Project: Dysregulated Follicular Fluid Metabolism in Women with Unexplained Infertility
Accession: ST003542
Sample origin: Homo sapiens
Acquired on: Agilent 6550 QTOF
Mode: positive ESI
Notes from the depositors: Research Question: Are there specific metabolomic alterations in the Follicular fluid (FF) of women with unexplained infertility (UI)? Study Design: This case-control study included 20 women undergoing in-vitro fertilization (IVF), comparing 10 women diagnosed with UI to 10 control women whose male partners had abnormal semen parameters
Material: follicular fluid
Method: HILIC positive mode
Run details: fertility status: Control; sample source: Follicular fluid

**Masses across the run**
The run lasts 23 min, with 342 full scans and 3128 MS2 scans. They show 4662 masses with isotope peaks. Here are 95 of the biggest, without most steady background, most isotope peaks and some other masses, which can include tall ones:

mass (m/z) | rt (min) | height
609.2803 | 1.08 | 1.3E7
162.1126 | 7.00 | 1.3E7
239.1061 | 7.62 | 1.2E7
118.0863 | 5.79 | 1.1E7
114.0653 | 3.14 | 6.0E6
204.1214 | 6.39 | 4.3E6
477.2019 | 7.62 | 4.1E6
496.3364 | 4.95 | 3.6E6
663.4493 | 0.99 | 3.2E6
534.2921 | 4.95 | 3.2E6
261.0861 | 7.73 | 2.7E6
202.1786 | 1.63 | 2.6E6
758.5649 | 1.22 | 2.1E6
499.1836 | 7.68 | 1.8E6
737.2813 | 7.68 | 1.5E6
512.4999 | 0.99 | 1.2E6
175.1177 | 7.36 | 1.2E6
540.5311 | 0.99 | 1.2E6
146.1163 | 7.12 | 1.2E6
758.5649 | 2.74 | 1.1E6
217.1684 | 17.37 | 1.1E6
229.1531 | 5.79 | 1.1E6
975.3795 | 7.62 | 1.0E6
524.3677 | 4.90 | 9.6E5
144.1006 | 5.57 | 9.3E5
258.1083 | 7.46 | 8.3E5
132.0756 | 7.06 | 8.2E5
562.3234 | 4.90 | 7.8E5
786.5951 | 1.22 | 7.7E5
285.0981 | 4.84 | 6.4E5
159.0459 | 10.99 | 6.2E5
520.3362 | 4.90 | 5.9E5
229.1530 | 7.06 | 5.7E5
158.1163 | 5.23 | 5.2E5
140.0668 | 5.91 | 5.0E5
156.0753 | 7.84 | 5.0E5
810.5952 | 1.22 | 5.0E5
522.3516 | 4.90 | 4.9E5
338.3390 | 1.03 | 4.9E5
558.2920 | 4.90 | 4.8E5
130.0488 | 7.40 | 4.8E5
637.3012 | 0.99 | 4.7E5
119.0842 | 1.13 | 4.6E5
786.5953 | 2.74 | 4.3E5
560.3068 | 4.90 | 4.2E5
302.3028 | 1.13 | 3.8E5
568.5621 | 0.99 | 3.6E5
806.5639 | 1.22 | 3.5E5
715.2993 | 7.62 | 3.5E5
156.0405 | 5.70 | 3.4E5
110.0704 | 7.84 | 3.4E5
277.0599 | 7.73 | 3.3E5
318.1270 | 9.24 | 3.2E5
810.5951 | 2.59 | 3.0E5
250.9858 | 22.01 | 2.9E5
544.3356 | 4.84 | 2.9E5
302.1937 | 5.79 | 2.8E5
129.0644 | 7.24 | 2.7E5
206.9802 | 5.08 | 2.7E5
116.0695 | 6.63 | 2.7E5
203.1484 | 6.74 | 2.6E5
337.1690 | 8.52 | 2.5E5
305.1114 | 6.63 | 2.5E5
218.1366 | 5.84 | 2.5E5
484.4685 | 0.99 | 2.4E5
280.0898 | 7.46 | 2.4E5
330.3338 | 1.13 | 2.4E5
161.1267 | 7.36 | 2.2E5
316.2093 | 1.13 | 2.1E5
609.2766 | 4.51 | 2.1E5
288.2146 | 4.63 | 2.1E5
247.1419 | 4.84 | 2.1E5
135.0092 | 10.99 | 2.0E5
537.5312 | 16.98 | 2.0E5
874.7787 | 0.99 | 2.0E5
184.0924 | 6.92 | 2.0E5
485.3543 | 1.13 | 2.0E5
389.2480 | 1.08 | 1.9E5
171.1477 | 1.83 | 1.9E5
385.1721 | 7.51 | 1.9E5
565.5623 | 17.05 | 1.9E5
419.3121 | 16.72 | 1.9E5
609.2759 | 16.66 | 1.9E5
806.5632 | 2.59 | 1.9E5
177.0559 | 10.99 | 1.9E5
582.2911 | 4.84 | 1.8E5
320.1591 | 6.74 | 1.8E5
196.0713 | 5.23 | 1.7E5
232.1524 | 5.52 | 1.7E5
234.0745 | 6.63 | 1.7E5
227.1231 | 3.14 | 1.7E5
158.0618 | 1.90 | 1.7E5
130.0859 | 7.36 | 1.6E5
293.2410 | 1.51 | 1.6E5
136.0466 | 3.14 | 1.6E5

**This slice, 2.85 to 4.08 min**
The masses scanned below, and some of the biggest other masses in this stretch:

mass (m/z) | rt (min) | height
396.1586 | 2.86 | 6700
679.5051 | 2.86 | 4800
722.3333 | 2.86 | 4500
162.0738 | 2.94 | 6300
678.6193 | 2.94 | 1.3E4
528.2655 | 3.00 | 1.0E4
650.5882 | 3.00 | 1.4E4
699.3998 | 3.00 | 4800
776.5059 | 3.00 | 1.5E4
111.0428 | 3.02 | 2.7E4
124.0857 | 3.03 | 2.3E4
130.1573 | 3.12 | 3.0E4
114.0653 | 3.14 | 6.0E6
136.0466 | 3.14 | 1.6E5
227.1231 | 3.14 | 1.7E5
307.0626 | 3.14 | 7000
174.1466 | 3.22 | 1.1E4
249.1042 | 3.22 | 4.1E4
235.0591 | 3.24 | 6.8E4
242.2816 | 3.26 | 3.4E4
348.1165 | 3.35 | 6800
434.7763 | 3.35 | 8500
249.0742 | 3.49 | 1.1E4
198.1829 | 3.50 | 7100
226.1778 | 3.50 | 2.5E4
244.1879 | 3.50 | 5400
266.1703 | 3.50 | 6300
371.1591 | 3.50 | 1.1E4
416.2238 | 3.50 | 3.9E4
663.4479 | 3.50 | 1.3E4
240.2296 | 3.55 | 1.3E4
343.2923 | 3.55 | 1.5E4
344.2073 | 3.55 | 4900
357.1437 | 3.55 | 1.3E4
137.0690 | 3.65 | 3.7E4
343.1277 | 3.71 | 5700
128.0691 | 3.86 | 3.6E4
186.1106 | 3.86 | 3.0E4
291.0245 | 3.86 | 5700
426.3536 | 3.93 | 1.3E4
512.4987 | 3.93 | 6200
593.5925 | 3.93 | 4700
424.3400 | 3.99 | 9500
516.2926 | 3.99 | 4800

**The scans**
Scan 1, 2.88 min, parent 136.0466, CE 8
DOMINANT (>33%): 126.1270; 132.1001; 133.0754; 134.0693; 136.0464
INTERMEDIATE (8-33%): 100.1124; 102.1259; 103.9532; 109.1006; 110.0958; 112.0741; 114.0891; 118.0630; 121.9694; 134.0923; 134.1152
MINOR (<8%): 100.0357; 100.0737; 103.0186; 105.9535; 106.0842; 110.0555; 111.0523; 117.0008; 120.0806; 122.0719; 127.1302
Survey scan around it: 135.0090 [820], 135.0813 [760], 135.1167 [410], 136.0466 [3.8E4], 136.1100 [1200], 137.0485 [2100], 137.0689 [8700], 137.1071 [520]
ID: No annotation.

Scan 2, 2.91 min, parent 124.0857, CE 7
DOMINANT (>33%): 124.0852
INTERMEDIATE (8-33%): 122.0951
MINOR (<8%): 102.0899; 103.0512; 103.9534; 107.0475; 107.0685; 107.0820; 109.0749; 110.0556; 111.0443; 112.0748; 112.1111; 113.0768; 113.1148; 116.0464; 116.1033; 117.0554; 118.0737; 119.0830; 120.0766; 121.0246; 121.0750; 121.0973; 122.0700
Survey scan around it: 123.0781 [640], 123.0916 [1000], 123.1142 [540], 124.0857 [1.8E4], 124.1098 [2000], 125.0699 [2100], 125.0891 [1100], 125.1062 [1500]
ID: Fragments with one fitting formula: 122.0700 C6H8N3+, 109.0749 C6H9N2+.

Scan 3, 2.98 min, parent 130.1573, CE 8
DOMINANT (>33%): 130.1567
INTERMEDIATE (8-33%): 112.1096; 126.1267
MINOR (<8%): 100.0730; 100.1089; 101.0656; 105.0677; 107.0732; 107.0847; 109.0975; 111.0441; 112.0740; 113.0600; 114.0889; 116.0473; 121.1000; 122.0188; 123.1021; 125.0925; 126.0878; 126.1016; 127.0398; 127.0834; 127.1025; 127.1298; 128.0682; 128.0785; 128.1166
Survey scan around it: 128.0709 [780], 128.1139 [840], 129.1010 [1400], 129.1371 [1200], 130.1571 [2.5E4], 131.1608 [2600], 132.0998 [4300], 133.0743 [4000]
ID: Unassigned.

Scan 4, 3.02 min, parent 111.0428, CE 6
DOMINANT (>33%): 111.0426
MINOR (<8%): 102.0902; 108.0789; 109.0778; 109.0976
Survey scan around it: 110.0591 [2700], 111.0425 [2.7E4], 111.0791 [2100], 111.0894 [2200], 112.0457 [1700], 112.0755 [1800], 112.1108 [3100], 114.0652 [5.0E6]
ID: The ion is C6H7O2+. May be an in-source fragment.

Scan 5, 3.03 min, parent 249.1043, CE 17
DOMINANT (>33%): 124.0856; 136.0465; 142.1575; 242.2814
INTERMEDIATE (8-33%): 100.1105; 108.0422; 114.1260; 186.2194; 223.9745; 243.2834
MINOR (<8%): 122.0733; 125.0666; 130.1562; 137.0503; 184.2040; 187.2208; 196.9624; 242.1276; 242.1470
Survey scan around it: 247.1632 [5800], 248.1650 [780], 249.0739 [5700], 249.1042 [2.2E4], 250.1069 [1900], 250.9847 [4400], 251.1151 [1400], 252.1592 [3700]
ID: Tentative composition C8H14N6NaO2+. Much of the strong signal is not assigned to this ion.

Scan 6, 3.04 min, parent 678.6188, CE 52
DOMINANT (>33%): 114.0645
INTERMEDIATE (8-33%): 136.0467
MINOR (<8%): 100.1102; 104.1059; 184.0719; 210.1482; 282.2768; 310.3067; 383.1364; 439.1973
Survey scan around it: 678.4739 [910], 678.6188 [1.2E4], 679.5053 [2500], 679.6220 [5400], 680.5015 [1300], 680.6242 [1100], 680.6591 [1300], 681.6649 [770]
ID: Fragments with one fitting formula: 114.0645 C4H8N3O+, 104.1059 C5H14NO+.

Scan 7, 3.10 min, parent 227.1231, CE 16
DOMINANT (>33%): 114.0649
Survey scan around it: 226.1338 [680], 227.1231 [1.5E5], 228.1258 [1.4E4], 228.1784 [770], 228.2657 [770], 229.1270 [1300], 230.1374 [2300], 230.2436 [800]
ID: The ion is C8H15N6O2+. Estimated probability 0.97.
Peak formulas, by exact mass:
114.0649 = C4H8N3O+

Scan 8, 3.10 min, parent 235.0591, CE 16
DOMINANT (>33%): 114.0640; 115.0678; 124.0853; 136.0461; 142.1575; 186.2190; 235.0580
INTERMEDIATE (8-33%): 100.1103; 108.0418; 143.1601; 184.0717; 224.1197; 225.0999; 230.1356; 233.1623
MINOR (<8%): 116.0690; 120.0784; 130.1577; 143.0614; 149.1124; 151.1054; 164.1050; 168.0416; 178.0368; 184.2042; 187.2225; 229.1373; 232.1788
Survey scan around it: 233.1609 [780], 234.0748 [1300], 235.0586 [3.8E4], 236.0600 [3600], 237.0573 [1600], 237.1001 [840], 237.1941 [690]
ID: Fragments with one fitting formula: 124.0853 C6H10N3+.

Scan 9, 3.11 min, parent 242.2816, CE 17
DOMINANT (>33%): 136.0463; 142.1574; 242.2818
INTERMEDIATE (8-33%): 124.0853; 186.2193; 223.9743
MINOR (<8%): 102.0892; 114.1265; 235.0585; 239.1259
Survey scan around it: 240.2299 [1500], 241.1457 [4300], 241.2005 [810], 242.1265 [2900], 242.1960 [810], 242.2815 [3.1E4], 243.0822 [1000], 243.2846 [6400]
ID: Tentative composition C16H36N+.

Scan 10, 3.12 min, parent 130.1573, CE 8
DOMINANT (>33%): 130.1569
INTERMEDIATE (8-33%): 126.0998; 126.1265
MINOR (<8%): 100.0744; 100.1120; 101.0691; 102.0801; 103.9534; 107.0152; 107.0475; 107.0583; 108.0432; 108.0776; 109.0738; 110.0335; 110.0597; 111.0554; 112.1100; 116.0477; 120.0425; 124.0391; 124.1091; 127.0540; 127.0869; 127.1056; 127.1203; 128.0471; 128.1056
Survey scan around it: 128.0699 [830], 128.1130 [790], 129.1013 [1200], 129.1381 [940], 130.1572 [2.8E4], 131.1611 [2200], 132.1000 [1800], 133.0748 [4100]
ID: Fragments with one fitting formula: 100.1120 C6H14N+.

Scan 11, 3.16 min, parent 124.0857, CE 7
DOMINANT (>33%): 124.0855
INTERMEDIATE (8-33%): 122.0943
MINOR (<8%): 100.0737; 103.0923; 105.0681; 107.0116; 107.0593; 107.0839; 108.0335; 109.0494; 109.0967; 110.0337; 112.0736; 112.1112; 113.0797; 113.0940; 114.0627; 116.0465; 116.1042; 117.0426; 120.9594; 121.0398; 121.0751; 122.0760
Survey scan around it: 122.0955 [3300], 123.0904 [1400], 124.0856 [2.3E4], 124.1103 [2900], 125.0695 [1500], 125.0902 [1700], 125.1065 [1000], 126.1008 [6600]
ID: Mass differences fit NH3 to 107.0593. Fragments with one fitting formula: 107.0839 C8H11+, 107.0593 C6H7N2+.

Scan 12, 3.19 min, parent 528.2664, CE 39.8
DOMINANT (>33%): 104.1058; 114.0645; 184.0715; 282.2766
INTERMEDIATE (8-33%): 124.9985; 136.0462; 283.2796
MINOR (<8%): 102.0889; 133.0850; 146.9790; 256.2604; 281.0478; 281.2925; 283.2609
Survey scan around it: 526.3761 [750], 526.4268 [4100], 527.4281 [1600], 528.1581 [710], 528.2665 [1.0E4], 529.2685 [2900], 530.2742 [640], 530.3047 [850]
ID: Fragments with one fitting formula: 133.0850 C6H13O3+, 114.0645 C4H8N3O+, 104.1058 C5H14NO+. Possible markers: 104.1058 (choline).

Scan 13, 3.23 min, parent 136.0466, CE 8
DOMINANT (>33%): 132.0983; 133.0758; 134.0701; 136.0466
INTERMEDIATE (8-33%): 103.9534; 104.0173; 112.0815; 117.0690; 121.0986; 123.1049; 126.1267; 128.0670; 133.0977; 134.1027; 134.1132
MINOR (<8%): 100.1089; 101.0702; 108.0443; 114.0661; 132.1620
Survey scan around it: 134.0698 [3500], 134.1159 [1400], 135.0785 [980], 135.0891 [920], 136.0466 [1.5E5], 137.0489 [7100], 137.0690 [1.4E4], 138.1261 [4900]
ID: Unassigned.

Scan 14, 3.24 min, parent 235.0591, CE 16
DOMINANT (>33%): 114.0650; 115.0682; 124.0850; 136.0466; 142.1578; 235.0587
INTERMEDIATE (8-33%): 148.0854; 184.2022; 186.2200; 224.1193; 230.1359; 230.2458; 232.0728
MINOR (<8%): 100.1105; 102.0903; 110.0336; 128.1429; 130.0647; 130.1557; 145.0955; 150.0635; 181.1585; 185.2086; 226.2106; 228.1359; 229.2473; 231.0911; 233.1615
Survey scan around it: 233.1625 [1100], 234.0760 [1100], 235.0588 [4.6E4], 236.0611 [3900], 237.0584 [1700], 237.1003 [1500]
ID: Fragments with one fitting formula: 124.0850 C6H10N3+, 114.0650 C4H8N3O+, 110.0336 C4H4N3O+.

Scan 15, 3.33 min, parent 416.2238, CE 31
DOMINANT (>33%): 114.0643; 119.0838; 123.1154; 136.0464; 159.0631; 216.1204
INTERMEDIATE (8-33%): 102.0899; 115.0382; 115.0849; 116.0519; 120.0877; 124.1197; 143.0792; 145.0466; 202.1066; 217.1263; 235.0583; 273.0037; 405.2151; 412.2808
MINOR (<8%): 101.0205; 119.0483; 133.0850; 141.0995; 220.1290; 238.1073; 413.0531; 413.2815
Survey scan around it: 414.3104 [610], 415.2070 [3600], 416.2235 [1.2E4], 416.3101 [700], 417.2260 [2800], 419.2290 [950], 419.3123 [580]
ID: Fragments with one fitting formula: 133.0850 C6H13O3+, 123.1154 C9H15+, 119.0838 C9H11+, 115.0849 C5H11N2O+, 115.0382 C5H7O3+, 114.0643 C4H8N3O+.

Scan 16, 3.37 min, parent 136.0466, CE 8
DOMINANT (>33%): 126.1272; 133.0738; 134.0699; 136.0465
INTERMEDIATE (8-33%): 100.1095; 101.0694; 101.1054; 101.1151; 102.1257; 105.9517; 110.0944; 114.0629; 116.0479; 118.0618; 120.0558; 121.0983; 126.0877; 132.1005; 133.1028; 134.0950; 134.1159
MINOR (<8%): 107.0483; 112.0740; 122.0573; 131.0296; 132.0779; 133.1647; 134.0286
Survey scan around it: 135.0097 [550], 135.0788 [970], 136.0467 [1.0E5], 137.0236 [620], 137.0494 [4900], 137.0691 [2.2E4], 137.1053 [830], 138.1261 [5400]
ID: Unassigned.

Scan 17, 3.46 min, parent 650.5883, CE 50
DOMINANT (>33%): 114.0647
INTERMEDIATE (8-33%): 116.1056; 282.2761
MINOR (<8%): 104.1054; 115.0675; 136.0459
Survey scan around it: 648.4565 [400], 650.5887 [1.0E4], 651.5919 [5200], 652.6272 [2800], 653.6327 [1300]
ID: Fragments with one fitting formula: 114.0647 C4H8N3O+, 104.1054 C5H14NO+.

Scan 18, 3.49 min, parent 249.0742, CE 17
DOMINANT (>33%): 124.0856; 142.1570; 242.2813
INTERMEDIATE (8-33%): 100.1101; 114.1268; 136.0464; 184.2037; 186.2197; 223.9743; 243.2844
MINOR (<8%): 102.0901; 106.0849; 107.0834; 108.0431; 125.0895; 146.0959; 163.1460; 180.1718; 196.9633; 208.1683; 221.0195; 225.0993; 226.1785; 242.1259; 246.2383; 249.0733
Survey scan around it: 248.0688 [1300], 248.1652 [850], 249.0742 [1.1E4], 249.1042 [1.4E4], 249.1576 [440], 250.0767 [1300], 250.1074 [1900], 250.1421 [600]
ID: Fragments with one fitting formula: 124.0856 C6H10N3+, 106.0849 C4H12NO2+. The spectrum may be mixed.

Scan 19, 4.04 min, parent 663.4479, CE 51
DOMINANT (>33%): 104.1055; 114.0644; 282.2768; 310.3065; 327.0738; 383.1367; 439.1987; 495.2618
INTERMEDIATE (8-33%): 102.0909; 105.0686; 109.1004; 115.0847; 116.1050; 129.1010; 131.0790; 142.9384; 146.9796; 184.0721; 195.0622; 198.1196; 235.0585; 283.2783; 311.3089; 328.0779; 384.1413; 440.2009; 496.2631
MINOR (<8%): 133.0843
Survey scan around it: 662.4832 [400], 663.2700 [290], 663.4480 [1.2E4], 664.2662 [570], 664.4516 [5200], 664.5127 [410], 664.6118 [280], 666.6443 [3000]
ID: Fragments with one fitting formula: 115.0847 C5H11N2O+, 114.0644 C4H8N3O+, 109.1004 C8H13+, 105.0686 C8H9+, 104.1055 C5H14NO+, 102.0909 C5H12NO+. Possible markers: 104.1055 (choline).

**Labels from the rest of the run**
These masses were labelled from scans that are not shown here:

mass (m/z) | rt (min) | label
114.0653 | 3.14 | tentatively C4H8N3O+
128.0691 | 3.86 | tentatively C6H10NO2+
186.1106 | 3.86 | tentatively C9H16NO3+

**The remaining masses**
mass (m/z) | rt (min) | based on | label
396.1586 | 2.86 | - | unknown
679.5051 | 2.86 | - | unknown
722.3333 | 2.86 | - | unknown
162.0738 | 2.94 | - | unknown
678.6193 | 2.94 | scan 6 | unknown
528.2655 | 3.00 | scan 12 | unknown
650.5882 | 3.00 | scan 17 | unknown
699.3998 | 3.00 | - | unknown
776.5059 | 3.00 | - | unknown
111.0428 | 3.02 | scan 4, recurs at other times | probably C6H7O2+ (perhaps background, or a peak's tail)
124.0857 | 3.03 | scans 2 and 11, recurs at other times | unknown (perhaps background, or a peak's tail)
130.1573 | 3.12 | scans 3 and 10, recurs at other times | unknown (perhaps background, or a peak's tail)
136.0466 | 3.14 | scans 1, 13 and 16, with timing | probably [M+Na]+ of the molecule that gives 114.0653 (tentatively C4H7N3O)
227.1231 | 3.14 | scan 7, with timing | probably [2M+H]+ of the molecule that gives 114.0653 (tentatively C4H7N3O)
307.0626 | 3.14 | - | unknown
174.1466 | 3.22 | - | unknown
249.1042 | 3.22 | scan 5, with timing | probably [2M+Na]+ of the molecule that gives 114.0653 (tentatively C4H7N3O)
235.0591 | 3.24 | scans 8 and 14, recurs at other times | unknown (perhaps background, or a peak's tail)
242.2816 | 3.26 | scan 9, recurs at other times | tentatively C16H36N+ (perhaps background, or a peak's tail)
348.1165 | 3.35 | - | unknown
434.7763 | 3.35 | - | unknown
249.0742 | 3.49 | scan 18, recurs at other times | unknown (perhaps background, or a peak's tail)
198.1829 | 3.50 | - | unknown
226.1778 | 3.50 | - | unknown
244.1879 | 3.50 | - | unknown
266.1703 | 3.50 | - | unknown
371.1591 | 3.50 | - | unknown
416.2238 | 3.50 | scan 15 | unknown
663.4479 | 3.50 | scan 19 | unknown
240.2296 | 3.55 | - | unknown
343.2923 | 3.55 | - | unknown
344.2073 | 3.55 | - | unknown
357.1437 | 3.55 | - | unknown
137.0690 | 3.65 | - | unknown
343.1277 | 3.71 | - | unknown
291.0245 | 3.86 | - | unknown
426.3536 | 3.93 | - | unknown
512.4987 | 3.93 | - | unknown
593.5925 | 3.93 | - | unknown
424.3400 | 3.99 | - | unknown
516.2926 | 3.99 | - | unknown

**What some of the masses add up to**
- At 3.14 min, 4 masses probably come from one molecule, C4H7N3O: 114.0653 [M+H]+, 136.0466 [M+Na]+, 227.1231 [2M+H]+ and 249.1042 [2M+Na]+.